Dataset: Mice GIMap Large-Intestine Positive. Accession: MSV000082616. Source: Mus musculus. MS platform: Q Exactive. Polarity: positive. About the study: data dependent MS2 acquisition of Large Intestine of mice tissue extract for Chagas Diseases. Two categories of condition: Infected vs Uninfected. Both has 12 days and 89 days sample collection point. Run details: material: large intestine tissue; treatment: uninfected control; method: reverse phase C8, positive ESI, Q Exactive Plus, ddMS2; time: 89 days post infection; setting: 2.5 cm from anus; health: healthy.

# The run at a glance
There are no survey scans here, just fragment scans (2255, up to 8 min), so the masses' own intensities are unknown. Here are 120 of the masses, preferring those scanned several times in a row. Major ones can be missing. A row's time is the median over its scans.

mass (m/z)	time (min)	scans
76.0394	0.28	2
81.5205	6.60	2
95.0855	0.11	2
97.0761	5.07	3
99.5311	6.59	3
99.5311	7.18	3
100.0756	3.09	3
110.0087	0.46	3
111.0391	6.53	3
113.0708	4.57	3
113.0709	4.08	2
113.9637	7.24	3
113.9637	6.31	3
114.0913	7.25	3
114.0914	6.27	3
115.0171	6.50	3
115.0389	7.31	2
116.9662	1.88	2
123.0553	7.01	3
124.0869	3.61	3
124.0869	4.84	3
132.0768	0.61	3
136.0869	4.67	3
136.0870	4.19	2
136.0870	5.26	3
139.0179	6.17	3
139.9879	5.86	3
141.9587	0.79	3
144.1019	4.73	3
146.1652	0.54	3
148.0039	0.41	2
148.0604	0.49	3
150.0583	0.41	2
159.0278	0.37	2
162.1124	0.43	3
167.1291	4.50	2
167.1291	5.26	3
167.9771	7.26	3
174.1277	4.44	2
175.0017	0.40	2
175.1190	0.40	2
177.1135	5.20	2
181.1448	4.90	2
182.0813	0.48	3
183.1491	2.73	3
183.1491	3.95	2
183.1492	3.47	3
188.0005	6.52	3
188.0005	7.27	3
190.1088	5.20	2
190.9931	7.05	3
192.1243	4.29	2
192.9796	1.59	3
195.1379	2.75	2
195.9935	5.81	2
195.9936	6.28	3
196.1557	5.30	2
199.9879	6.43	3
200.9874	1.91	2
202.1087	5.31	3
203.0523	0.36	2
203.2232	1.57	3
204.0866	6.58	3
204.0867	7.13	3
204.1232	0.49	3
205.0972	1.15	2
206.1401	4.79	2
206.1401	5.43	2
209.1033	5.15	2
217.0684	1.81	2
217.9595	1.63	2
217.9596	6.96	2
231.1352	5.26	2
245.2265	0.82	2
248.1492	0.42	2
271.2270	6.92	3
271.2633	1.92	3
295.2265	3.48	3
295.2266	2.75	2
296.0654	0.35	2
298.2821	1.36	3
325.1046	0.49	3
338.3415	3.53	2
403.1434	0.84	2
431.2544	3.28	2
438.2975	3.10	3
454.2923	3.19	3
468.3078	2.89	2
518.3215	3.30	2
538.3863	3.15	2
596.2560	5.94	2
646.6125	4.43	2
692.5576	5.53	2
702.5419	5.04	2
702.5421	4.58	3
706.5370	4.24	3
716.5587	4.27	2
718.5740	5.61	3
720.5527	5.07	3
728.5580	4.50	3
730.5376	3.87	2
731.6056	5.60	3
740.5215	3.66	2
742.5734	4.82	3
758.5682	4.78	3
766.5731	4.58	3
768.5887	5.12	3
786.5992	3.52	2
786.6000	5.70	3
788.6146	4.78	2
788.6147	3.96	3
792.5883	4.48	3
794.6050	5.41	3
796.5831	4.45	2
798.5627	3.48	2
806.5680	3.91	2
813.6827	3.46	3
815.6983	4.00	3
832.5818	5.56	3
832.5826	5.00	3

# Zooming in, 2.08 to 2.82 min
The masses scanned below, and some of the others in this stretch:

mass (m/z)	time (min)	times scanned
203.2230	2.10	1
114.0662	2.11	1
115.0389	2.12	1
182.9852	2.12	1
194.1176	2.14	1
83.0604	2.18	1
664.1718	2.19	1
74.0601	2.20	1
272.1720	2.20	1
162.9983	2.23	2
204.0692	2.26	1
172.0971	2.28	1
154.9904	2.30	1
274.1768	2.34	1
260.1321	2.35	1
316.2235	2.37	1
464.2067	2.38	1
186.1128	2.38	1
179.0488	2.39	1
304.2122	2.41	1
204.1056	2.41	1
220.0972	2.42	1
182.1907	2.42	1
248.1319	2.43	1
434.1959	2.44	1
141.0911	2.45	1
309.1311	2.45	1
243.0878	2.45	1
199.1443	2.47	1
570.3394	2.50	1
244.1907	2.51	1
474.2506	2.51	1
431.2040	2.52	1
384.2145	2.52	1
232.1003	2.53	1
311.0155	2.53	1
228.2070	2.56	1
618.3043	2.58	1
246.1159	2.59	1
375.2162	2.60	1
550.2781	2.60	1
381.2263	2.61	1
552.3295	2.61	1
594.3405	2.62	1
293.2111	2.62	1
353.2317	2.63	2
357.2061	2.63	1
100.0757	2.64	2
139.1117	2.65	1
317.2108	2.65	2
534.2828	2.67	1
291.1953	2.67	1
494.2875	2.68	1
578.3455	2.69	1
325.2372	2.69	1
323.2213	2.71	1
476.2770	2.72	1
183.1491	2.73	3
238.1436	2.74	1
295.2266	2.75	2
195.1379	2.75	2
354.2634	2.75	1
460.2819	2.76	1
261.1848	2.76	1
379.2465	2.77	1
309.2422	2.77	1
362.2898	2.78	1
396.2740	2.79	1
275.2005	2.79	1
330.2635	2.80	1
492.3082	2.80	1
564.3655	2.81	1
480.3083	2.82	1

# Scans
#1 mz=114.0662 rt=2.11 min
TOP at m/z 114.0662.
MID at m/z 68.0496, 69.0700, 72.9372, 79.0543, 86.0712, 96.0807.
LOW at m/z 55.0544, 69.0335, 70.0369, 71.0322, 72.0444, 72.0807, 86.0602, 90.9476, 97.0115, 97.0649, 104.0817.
Composition C4H8N3O+; not identified further.

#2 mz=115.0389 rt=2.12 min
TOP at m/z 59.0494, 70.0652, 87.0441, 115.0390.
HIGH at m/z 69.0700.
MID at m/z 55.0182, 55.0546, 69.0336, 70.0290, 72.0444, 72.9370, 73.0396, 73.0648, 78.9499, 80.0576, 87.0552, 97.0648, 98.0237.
Neutral losses: CO to 87.0441, CH2O2 to 69.0336. Small ions: 87.0441 C4H7O2+, 73.0396 C2H5N2O+, 70.0290 C3H4NO+, 69.0336 C4H5O+, 59.0494 C3H7O+, 55.0546 C4H7+, 55.0182 C3H3O+. Formula: undetermined. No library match.

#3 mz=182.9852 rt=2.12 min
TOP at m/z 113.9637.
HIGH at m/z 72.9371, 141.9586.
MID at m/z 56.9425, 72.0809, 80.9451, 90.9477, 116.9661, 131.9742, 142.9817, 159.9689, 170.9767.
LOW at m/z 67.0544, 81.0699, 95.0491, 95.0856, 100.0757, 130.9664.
Likely inorganic or metal-containing ion.

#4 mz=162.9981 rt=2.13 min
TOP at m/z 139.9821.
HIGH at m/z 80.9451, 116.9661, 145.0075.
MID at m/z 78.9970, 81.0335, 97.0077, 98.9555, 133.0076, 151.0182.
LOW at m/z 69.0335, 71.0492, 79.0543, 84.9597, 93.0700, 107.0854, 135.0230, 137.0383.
Likely inorganic or metal-containing ion. This scan alone may not settle the call.

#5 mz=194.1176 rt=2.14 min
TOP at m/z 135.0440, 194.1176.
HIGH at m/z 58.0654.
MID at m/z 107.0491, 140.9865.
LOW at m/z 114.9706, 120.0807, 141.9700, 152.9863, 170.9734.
[M]+ of C11H16NO2; best candidate, uncertain: (4-carboxyphenyl)methyl-trimethylazanium, C[N+](C)(C)Cc1ccc(C(=O)O)cc1.
Peak formulas, by exact mass:
194.1176: precursor
135.0440: C8H7O2+ loss of C3H9N
107.0491: C7H7O+ loss of C4H9NO
58.0654: C3H8N+
Ranked candidates for C11H16NO2 [M]+:
0.56 (4-carboxyphenyl)methyl-trimethylazanium, C[N+](C)(C)Cc1ccc(C(=O)O)cc1
0.06 (3-carboxyphenyl)methyl-trimethylazanium, C[N+](C)(C)Cc1cccc(C(=O)O)c1
0.38 something else

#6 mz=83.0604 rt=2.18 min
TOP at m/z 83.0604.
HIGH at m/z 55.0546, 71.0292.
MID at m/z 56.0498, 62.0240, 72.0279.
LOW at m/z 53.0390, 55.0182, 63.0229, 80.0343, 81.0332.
Likely formula C4H6N2 ([M+H]+, ion C4H7N2+).

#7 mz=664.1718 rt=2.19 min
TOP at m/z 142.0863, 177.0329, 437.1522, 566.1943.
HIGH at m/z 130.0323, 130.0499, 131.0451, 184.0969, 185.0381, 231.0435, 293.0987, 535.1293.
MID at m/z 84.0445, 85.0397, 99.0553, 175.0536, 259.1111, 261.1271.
Neutral losses: H3PO4 to 566.1943, C5H7NO3 to 535.1293. Small ions: 142.0863 C7H12NO2+, 130.0499 C5H8NO3+, 99.0553 C4H7N2O+, 85.0397 C3H5N2O+, 84.0445 C4H6NO+. Formula: undetermined. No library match.

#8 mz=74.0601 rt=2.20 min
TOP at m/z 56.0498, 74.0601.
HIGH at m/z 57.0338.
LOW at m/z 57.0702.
[M+H]+ of C3H7NO; best candidate, uncertain: Aminoacetone, CC(=O)CN.
Peak formulas, by exact mass:
74.0601: precursor
57.0338: C3H5O+ loss of NH3
56.0498: C3H6N+ loss of H2O
Ranked candidates for C3H7NO [M+H]+:
0.52 Aminoacetone, CC(=O)CN
0.48 something else

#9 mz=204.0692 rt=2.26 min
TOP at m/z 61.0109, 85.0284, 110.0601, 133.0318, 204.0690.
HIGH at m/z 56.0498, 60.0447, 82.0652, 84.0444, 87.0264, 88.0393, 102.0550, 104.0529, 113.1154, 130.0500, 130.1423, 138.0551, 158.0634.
Tentative composition C8H14NO3S+. Class: Carboxylic acids and derivatives.
Peak formulas, by exact mass:
204.0690: precursor
158.0634: C7H12NOS+ loss of CH2O2
138.0551: C7H8NO2+
133.0318: C5H9O2S+ loss of C3H5NO
130.0500: C5H8NO3+ loss of C3H6S
110.0601: C6H8NO+ loss of C2H6O2S
104.0529: C4H10NS+
102.0550: C4H8NO2+
88.0393: C3H6NO2+
87.0264: C4H7S+
85.0284: C4H5O2+
84.0444: C4H6NO+
82.0652: C5H8N+
61.0109: C2H5S+
60.0447: C2H6NO+
56.0498: C3H6N+

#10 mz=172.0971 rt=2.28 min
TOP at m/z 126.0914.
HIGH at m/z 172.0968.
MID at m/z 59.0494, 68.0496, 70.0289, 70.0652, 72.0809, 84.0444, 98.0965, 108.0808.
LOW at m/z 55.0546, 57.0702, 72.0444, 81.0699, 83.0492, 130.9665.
Level 3: related to the [M+H]+ ion of 1-Methylpiperidine-2-carboxylic acid, CN1CCCCC1C(=O)O, with +CO (+27.9949 Da). Formula C8H13NO3, [M+H]+. The formula is firmer than the structure.
Peak formulas, by exact mass:
172.0968: precursor
126.0914: C7H12NO+ loss of CH2O2
98.0965: C6H12N+ loss of C2H2O3
84.0444: C4H6NO+ loss of C4H8O2
83.0492: C5H7O+ loss of C3H7NO2
72.0444: C3H6NO+
70.0652: C4H8N+
70.0289: C3H4NO+
68.0496: C4H6N+
55.0546: C4H7+

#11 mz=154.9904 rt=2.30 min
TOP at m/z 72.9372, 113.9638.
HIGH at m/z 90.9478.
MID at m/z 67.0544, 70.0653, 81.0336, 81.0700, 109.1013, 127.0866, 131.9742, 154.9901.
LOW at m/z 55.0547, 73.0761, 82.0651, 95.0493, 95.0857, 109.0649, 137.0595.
Reads as iron adduct ion (FeC4H7N2O+).

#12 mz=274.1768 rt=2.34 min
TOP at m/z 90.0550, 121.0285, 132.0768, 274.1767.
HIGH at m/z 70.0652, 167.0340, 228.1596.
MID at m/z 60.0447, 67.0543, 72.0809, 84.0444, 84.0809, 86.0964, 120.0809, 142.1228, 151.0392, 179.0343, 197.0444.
Likely formula C12H23N3O4 ([M+H]+, ion C12H24N3O4+). This scan alone may not settle the call.
Peak formulas, by exact mass:
274.1767: precursor
142.1228: C8H16NO+
132.0768: C4H10N3O2+
121.0285: C7H5O2+
120.0809: C8H10N+
90.0550: C3H8NO2+
86.0964: C5H12N+
84.0809: C5H10N+
84.0444: C4H6NO+
72.0809: C4H10N+
70.0652: C4H8N+
67.0543: C5H7+
60.0447: C2H6NO+

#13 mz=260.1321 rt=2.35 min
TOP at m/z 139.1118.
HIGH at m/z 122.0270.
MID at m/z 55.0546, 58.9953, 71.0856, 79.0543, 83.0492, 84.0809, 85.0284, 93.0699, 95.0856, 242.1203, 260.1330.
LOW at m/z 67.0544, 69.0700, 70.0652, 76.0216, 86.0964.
Likely formula C12H21NO3S ([M+H]+, ion C12H22NO3S+).
Peak formulas, by exact mass:
260.1330: precursor
242.1203: C12H20NO2S+ loss of H2O
139.1118: C9H15O+
122.0270: C3H8NO2S+
95.0856: C7H11+
93.0699: C7H9+
85.0284: C4H5O2+
84.0809: C5H10N+
83.0492: C5H7O+
79.0543: C6H7+
76.0216: C2H6NS+
71.0856: C5H11+
69.0700: C5H9+
67.0544: C5H7+
58.9953: C2H3S+
55.0546: C4H7+

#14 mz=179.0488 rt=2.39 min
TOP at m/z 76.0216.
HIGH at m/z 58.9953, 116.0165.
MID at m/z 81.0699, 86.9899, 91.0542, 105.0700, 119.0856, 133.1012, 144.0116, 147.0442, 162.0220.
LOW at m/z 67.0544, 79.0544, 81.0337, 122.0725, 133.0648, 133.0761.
Likely Cys-gly, NC(CS)C(=O)NCC(=O)O or a close isomer (C5H10N2O3S, [M+H]+). Class: Carboxylic acids and derivatives.
Peak formulas, by exact mass:
162.0220: C5H8NO3S+ loss of NH3
144.0116: C5H6NO2S+ loss of H2O + NH3
116.0165: C4H6NOS+ loss of CH5NO2
86.9899: C3H3OS+ loss of C2H8N2O2
76.0216: C2H6NS+
67.0544: C5H7+
58.9953: C2H3S+

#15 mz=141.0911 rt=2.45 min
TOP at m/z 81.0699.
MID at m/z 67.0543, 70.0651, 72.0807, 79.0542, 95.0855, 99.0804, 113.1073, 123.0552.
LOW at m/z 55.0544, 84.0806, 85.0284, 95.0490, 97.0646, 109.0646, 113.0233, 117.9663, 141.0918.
Composition C8H13O2+; not identified further.
Peak formulas, by exact mass:
141.0918: precursor
99.0804: C6H11O+ loss of C2H2O
97.0646: C6H9O+ loss of C2H4O
95.0855: C7H11+ loss of CH2O2
81.0699: C6H9+ loss of C2H4O2
79.0542: C6H7+ loss of C2H6O2
67.0543: C5H7+ loss of C3H6O2

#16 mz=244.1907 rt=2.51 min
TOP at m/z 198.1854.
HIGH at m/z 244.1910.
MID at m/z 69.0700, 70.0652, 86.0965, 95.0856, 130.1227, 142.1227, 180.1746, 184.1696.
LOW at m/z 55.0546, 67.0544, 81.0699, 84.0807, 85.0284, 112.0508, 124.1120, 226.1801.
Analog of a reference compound (CCC=CCCCNC(C(=O)O)C(C)C); mass difference +30.0106, +CH2O. Ion C13H26NO3+, neutral C13H25NO3. The formula is firmer than the structure.
Peak formulas, by exact mass:
244.1910: precursor
198.1854: C12H24NO+ loss of CH2O2
95.0856: C7H11+
86.0965: C5H12N+
84.0807: C5H10N+
69.0700: C5H9+
55.0546: C4H7+

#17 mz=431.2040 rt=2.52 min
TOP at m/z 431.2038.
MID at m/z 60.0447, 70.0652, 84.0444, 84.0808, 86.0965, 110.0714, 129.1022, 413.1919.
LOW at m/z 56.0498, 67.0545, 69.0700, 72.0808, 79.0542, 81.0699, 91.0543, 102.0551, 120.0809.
Tentative formulas, best first: C20H27N6O5+ 0.71; C19H31N2O9+ 0.13. If right, neutral C20H26N6O5, [M+H]+. Under C20H27N6O5+: assigned ions: 413.1919 C20H25N6O4+, 129.1022 C6H13N2O+, 120.0809 C8H10N+, 110.0714 C5H8N3+, 102.0551 C4H8NO2+, 91.0543 C7H7+, 86.0965 C5H12N+, 84.0808 C5H10N+, 84.0444 C4H6NO+, 81.0699 C6H9+, 79.0542 C6H7+, 72.0808 C4H10N+, 70.0652 C4H8N+, 69.0700 C5H9+, 67.0545 C5H7+, 60.0447 C2H6NO+, 56.0498 C3H6N+. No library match.

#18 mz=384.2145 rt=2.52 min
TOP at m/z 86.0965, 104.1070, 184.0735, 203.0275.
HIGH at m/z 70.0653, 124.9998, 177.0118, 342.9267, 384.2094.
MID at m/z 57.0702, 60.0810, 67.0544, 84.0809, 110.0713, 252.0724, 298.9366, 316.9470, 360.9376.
A weak lead: LPC 8:0, C16H34NO7P, [M+H]+.
Peak formulas, by exact mass:
184.0735: C5H15NO4P+
124.9998: C2H6O4P+
104.1070: C5H14NO+
86.0965: C5H12N+
84.0809: C5H10N+
70.0653: C4H8N+
67.0544: C5H7+
60.0810: C3H10N+
57.0702: C4H9+

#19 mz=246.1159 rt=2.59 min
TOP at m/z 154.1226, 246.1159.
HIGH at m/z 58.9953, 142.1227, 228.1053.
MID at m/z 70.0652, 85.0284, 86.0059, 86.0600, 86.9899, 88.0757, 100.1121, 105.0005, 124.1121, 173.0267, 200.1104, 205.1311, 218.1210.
Composition C11H20NO3S+; not identified further. Class: Carboxylic acids and derivatives.
Peak formulas, by exact mass:
246.1159: precursor
228.1053: C11H18NO2S+ loss of H2O
218.1210: C10H20NO2S+ loss of CO
200.1104: C10H18NOS+ loss of CH2O2
173.0267: C7H9O3S+ loss of C4H11N
154.1226: C9H16NO+ loss of C2H4O2S
142.1227: C8H16NO+
124.1121: C8H14N+
105.0005: C3H5O2S+
100.1121: C6H14N+
88.0757: C4H10NO+
86.9899: C3H3OS+
86.0600: C4H8NO+
86.0059: C3H4NS+
85.0284: C4H5O2+
70.0652: C4H8N+
58.9953: C2H3S+

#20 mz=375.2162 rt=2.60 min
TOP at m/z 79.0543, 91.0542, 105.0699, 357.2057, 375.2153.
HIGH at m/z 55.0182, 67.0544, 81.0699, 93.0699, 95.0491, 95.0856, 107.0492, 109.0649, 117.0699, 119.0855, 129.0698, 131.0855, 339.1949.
Precursor ion composition C22H31O5+; no structure assigned.
Peak formulas, by exact mass:
375.2153: precursor
357.2057: C22H29O4+ loss of H2O
339.1949: C22H27O3+ loss of 2 H2O
131.0855: C10H11+
129.0698: C10H9+
119.0855: C9H11+
117.0699: C9H9+
109.0649: C7H9O+
107.0492: C7H7O+
105.0699: C8H9+
95.0856: C7H11+
95.0491: C6H7O+
93.0699: C7H9+
91.0542: C7H7+
81.0699: C6H9+
79.0543: C6H7+
67.0544: C5H7+
55.0182: C3H3O+

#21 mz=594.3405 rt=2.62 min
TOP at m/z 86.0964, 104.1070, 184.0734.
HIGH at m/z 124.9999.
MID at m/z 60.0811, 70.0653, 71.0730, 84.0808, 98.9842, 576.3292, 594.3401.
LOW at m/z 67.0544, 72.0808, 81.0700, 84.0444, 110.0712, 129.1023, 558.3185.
Tentative formulas, best first: C28H53NO10P+ 0.75; C33H49NNaO7+ 0.20. If right, neutral C28H52NO10P, [M+H]+. Under C28H53NO10P+: fragments: 576.3292 C28H51NO9P+, 184.0734 C5H15NO4P+, 124.9999 C2H6O4P+, 104.1070 C5H14NO+, 98.9842 H4O4P+, 86.0964 C5H12N+, 84.0808 C5H10N+, 72.0808 C4H10N+, 70.0653 C4H8N+, 60.0811 C3H10N+. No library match.

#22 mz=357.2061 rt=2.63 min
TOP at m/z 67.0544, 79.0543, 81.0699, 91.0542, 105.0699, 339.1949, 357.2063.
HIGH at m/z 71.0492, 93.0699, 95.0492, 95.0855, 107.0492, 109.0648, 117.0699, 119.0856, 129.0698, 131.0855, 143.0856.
Composition C22H29O4+; not identified further.
Peak formulas, by exact mass:
357.2063: precursor
339.1949: C22H27O3+ loss of H2O
143.0856: C11H11+
131.0855: C10H11+
129.0698: C10H9+
119.0856: C9H11+
117.0699: C9H9+
109.0648: C7H9O+
107.0492: C7H7O+
105.0699: C8H9+
95.0855: C7H11+
95.0492: C6H7O+
93.0699: C7H9+
91.0542: C7H7+
81.0699: C6H9+
79.0543: C6H7+
71.0492: C4H7O+
67.0544: C5H7+

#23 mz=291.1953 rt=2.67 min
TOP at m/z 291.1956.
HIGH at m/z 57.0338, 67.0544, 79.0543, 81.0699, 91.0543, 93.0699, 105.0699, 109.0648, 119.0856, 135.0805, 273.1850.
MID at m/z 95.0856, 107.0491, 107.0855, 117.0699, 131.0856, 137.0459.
Composition C18H27O3+; not identified further.
Peak formulas, by exact mass:
291.1956: precursor
273.1850: C18H25O2+ loss of H2O
135.0805: C9H11O+
131.0856: C10H11+
119.0856: C9H11+
117.0699: C9H9+
109.0648: C7H9O+
107.0855: C8H11+
107.0491: C7H7O+
105.0699: C8H9+
95.0856: C7H11+
93.0699: C7H9+
91.0543: C7H7+
81.0699: C6H9+
79.0543: C6H7+
67.0544: C5H7+
57.0338: C3H5O+

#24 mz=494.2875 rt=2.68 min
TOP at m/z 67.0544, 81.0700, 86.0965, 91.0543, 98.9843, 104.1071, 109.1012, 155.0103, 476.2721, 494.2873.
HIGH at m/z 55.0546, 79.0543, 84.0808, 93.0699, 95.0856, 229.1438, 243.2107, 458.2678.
A weak lead: LPE 18:2;O, C23H44NO8P, [M+H]+.
Peak formulas, by exact mass:
494.2873: precursor
458.2678: C23H41NO6P+ loss of 2 H2O
243.2107: C18H27+
229.1438: C12H21O4+
155.0103: C3H8O5P+
109.1012: C8H13+
104.1071: C5H14NO+
98.9843: H4O4P+
95.0856: C7H11+
93.0699: C7H9+
91.0543: C7H7+
86.0965: C5H12N+
84.0808: C5H10N+
81.0700: C6H9+
79.0543: C6H7+
67.0544: C5H7+
55.0546: C4H7+

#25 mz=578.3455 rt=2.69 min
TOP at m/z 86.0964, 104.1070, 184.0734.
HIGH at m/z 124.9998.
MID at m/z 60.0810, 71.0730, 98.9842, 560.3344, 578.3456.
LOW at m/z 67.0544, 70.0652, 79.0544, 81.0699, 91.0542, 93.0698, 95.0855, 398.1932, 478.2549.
Likely the lipid PC 20:2;O (C28H52NO9P, [M+H]+).
Peak formulas, by exact mass:
578.3456: precursor
560.3344: C28H51NO8P+ loss of H2O
184.0734: C5H15NO4P+
124.9998: C2H6O4P+
104.1070: C5H14NO+
98.9842: H4O4P+
86.0964: C5H12N+
60.0810: C3H10N+

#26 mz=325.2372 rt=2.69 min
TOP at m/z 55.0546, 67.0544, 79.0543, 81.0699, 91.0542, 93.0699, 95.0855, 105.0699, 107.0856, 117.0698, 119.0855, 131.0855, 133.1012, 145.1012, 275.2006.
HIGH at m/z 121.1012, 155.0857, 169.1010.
Composition C19H33O4+; not identified further.
Peak formulas, by exact mass:
275.2006: C18H27O2+
169.1010: C13H13+
155.0857: C12H11+
145.1012: C11H13+
133.1012: C10H13+
131.0855: C10H11+
121.1012: C9H13+
119.0855: C9H11+
117.0698: C9H9+
107.0856: C8H11+
105.0699: C8H9+
95.0855: C7H11+
93.0699: C7H9+
91.0542: C7H7+
81.0699: C6H9+
79.0543: C6H7+
67.0544: C5H7+
55.0546: C4H7+

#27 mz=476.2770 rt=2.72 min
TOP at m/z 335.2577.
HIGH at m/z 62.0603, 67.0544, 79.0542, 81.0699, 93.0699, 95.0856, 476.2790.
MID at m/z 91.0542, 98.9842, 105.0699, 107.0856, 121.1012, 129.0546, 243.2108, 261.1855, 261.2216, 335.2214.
Elutes with scan 24, and the two masses fit one molecule, C23H44NO8P, as [M+H]+ there and [M+H-H2O]+ here. From this scan alone: Fragments are those of a lysophosphatidylethanolamine. Mass fits LPE 18:3, C23H42NO7P, as [M+H]+. Double-bond position and branching are not determined.
Peak formulas, by exact mass:
476.2790: precursor
335.2577: C21H35O3+
335.2214: C20H31O4+
261.2216: C18H29O+
261.1855: C17H25O2+
243.2108: C18H27+
129.0546: C6H9O3+
121.1012: C9H13+
107.0856: C8H11+
105.0699: C8H9+
98.9842: H4O4P+
95.0856: C7H11+
93.0699: C7H9+
91.0542: C7H7+
81.0699: C6H9+
79.0542: C6H7+
67.0544: C5H7+
62.0603: C2H8NO+

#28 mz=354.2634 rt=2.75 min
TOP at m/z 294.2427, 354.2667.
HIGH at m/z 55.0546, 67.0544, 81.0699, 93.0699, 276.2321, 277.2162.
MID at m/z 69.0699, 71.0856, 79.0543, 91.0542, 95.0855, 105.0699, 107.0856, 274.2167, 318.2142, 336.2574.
Neutral losses: C2H4O2 to 294.2427. Tentative formulas, best first: C20H36NO4+ 0.84. Under C20H36NO4+: assigned ions: 294.2427 C18H32NO2+, 277.2162 C18H29O2+, 276.2321 C18H30NO+, 274.2167 C18H28NO+, 107.0856 C8H11+, 105.0699 C8H9+, 95.0855 C7H11+, 93.0699 C7H9+, 91.0542 C7H7+, 81.0699 C6H9+, 79.0543 C6H7+, 71.0856 C5H11+, 69.0699 C5H9+, 67.0544 C5H7+, 55.0546 C4H7+. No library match.

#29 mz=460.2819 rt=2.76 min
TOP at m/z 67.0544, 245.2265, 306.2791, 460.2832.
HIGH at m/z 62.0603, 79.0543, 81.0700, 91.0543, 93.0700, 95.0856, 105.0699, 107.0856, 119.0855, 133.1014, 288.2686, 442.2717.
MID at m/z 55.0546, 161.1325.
Likely the lipid LPE O-18:4 (C23H42NO6P, [M+H]+).
Peak formulas, by exact mass:
460.2832: precursor
442.2717: C23H41NO5P+ loss of H2O
306.2791: C20H36NO+
288.2686: C20H34N+
245.2265: C18H29+
161.1325: C12H17+
133.1014: C10H13+
119.0855: C9H11+
107.0856: C8H11+
105.0699: C8H9+
95.0856: C7H11+
93.0700: C7H9+
91.0543: C7H7+
81.0700: C6H9+
79.0543: C6H7+
67.0544: C5H7+
62.0603: C2H8NO+
55.0546: C4H7+

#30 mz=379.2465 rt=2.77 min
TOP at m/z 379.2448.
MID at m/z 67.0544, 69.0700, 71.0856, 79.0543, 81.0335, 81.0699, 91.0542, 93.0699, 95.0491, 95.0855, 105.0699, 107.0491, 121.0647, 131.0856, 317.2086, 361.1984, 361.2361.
Neutral losses: H2O to 361.2361. Small ions: 131.0856 C10H11+, 121.0647 C8H9O+, 107.0491 C7H7O+, 105.0699 C8H9+, 95.0855 C7H11+, 95.0491 C6H7O+, 93.0699 C7H9+, 91.0542 C7H7+, 81.0699 C6H9+, 81.0335 C5H5O+, 79.0543 C6H7+, 71.0856 C5H11+, 69.0700 C5H9+, 67.0544 C5H7+. Formula: undetermined. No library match.

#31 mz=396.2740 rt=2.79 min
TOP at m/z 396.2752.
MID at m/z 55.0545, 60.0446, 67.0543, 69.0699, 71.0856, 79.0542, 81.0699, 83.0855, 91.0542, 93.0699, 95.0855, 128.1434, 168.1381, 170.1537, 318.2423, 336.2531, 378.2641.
Composition C22H38NO5+; not identified further.
Peak formulas, by exact mass:
396.2752: precursor
378.2641: C22H36NO4+ loss of H2O
336.2531: C20H34NO3+ loss of C2H4O2
318.2423: C20H32NO2+ loss of C2H6O3
170.1537: C10H20NO+
168.1381: C10H18NO+
128.1434: C8H18N+
95.0855: C7H11+
93.0699: C7H9+
91.0542: C7H7+
83.0855: C6H11+
81.0699: C6H9+
79.0542: C6H7+
71.0856: C5H11+
69.0699: C5H9+
67.0543: C5H7+
60.0446: C2H6NO+
55.0545: C4H7+

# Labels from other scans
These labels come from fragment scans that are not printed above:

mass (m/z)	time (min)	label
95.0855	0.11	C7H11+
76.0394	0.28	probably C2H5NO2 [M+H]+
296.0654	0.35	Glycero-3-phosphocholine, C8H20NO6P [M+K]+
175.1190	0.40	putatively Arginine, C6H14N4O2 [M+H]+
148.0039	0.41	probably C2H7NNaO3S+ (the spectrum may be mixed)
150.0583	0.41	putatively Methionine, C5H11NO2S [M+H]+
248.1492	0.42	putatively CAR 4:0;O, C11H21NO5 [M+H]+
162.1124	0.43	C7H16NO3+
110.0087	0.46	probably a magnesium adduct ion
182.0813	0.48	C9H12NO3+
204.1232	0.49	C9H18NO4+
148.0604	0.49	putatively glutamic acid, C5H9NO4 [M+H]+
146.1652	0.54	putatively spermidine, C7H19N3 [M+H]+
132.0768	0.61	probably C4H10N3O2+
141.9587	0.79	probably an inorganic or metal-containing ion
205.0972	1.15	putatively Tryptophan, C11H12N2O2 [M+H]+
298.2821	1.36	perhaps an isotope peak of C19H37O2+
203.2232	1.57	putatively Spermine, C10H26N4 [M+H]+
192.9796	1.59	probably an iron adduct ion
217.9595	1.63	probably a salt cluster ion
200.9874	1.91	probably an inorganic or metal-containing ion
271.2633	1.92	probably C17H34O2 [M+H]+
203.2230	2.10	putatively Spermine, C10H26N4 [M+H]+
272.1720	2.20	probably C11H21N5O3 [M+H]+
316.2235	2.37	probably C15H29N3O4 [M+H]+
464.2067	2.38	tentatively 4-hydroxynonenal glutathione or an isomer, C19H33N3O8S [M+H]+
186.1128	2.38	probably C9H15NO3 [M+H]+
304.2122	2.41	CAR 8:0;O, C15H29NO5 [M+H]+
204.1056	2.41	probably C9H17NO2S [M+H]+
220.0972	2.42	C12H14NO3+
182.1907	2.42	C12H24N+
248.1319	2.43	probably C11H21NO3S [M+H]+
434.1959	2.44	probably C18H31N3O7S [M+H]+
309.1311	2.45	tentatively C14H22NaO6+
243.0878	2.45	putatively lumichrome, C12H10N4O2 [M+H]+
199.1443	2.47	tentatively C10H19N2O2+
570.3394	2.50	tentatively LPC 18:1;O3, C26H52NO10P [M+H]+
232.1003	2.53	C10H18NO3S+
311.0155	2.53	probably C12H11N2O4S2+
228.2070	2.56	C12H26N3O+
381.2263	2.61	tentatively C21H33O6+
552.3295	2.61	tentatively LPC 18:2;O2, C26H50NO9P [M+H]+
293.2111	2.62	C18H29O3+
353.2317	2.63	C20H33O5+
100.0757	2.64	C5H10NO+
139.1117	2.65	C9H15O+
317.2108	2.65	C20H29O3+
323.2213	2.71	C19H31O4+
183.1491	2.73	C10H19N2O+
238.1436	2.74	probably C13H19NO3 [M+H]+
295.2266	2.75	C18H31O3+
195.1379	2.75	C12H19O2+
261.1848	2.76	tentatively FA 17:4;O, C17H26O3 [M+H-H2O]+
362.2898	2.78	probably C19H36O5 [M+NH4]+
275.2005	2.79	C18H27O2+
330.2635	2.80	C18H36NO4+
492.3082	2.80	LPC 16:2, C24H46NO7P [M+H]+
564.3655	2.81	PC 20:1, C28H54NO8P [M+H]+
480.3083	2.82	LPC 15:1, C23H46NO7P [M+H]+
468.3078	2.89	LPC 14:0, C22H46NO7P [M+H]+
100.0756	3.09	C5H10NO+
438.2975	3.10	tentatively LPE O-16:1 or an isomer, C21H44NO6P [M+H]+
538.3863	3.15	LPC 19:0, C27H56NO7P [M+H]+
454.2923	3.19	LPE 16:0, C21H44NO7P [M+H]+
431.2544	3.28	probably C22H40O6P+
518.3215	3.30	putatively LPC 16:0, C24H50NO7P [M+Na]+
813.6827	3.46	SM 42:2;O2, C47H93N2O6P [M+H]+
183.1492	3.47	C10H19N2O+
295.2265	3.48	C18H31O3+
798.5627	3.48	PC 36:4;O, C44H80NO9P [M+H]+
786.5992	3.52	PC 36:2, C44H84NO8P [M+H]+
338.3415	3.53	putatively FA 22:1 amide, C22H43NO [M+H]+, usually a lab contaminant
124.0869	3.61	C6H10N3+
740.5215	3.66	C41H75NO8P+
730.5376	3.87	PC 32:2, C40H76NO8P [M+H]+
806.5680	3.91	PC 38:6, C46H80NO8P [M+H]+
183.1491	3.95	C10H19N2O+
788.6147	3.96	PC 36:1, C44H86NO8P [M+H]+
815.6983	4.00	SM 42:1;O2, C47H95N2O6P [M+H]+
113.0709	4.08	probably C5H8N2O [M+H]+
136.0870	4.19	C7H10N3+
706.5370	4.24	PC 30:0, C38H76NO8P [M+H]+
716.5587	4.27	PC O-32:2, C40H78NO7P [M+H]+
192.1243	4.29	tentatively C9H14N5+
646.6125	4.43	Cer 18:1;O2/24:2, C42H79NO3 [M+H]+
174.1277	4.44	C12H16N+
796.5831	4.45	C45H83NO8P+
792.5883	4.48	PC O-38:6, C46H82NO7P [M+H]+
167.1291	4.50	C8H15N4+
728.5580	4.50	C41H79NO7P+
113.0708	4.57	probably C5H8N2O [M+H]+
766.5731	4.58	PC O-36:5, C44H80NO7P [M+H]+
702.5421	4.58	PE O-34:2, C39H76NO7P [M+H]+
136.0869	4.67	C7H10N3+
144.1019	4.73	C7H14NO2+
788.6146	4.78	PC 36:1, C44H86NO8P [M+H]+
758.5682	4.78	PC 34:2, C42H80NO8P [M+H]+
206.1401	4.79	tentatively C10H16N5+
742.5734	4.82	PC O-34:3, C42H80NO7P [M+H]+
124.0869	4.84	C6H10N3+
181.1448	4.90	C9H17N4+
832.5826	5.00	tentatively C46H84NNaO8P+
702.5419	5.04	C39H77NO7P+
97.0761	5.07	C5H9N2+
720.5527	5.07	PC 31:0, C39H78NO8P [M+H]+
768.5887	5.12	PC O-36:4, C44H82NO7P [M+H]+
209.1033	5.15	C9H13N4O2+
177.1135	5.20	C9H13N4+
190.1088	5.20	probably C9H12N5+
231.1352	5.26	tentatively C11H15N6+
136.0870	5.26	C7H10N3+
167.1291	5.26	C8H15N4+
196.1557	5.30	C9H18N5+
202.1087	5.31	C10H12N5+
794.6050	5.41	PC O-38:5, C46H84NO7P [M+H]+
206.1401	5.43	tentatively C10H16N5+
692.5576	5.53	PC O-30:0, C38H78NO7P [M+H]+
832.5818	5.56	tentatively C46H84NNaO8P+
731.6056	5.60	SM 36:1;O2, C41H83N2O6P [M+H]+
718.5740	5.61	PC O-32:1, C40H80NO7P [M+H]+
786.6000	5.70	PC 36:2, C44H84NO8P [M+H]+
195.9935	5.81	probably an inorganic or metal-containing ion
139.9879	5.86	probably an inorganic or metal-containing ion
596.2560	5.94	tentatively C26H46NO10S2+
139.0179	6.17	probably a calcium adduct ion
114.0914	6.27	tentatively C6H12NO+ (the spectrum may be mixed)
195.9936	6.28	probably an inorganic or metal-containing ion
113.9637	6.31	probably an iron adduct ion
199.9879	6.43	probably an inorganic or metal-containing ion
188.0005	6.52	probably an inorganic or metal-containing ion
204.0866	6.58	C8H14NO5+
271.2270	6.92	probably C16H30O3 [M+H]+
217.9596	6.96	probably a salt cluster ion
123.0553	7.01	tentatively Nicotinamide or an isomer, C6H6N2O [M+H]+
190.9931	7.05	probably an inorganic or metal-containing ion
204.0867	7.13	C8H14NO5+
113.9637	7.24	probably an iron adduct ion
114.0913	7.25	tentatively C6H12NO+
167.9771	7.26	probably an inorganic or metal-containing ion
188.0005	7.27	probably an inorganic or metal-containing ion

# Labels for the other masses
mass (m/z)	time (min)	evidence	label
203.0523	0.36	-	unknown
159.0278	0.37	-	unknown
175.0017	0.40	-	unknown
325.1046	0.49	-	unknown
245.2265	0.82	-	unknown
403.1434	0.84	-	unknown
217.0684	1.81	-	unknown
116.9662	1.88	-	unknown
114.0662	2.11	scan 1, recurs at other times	probably C4H8N3O+ (perhaps background, or a peak's tail)
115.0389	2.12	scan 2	unknown
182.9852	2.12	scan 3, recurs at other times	probably an inorganic or metal-containing ion (perhaps background, or a peak's tail)
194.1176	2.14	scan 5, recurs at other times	tentatively (4-carboxyphenyl)methyl-trimethylazanium, C11H16NO2 [M]+, usually a lab contaminant (perhaps background, or a peak's tail)
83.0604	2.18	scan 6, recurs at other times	probably C4H6N2 [M+H]+ (perhaps background, or a peak's tail)
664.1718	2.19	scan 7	unknown
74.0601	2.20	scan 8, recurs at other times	tentatively Aminoacetone, C3H7NO [M+H]+ (perhaps background, or a peak's tail)
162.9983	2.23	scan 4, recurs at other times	probably an inorganic or metal-containing ion (perhaps background, or a peak's tail)
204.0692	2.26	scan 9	tentatively C8H14NO3S+
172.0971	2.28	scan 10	probably C8H13NO3 [M+H]+
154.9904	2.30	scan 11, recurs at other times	probably an iron adduct ion (perhaps background, or a peak's tail)
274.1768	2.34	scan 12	probably C12H23N3O4 [M+H]+
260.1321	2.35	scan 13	probably C12H21NO3S [M+H]+
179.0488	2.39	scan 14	likely Cys-gly or an isomer, C5H10N2O3S [M+H]+
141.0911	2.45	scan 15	C8H13O2+
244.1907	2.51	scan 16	C13H26NO3+
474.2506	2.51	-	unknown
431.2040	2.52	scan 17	unknown
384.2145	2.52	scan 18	tentatively LPC 8:0, C16H34NO7P [M+H]+
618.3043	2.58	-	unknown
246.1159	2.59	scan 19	C11H20NO3S+
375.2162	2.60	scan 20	C22H31O5+
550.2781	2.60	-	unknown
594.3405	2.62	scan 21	unknown
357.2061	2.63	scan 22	C22H29O4+
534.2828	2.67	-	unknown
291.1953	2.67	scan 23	C18H27O3+
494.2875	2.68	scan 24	tentatively LPE 18:2;O, C23H44NO8P [M+H]+
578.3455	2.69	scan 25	likely PC 20:2;O, C28H52NO9P [M+H]+
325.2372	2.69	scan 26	C19H33O4+
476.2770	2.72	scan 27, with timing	LPE 18:3, C23H42NO7P [M+H]+, though it may just be [M+H-H2O]+ of the molecule that gives 494.2875 (tentatively LPE 18:2;O)
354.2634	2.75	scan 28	unknown
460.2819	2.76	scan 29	likely LPE O-18:4, C23H42NO6P [M+H]+
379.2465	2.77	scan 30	unknown
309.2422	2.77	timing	probably [M+H-2H2O]+ of the molecule that gives 362.2898 (C19H36O5)
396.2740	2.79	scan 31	C22H38NO5+
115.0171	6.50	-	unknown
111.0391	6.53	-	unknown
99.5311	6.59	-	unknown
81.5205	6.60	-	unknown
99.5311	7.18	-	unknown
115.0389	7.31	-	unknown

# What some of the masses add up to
- At 2.78 min, 2 masses probably come from one molecule, C19H36O5: 362.2898 [M+NH4]+ and 309.2422 [M+H-2H2O]+.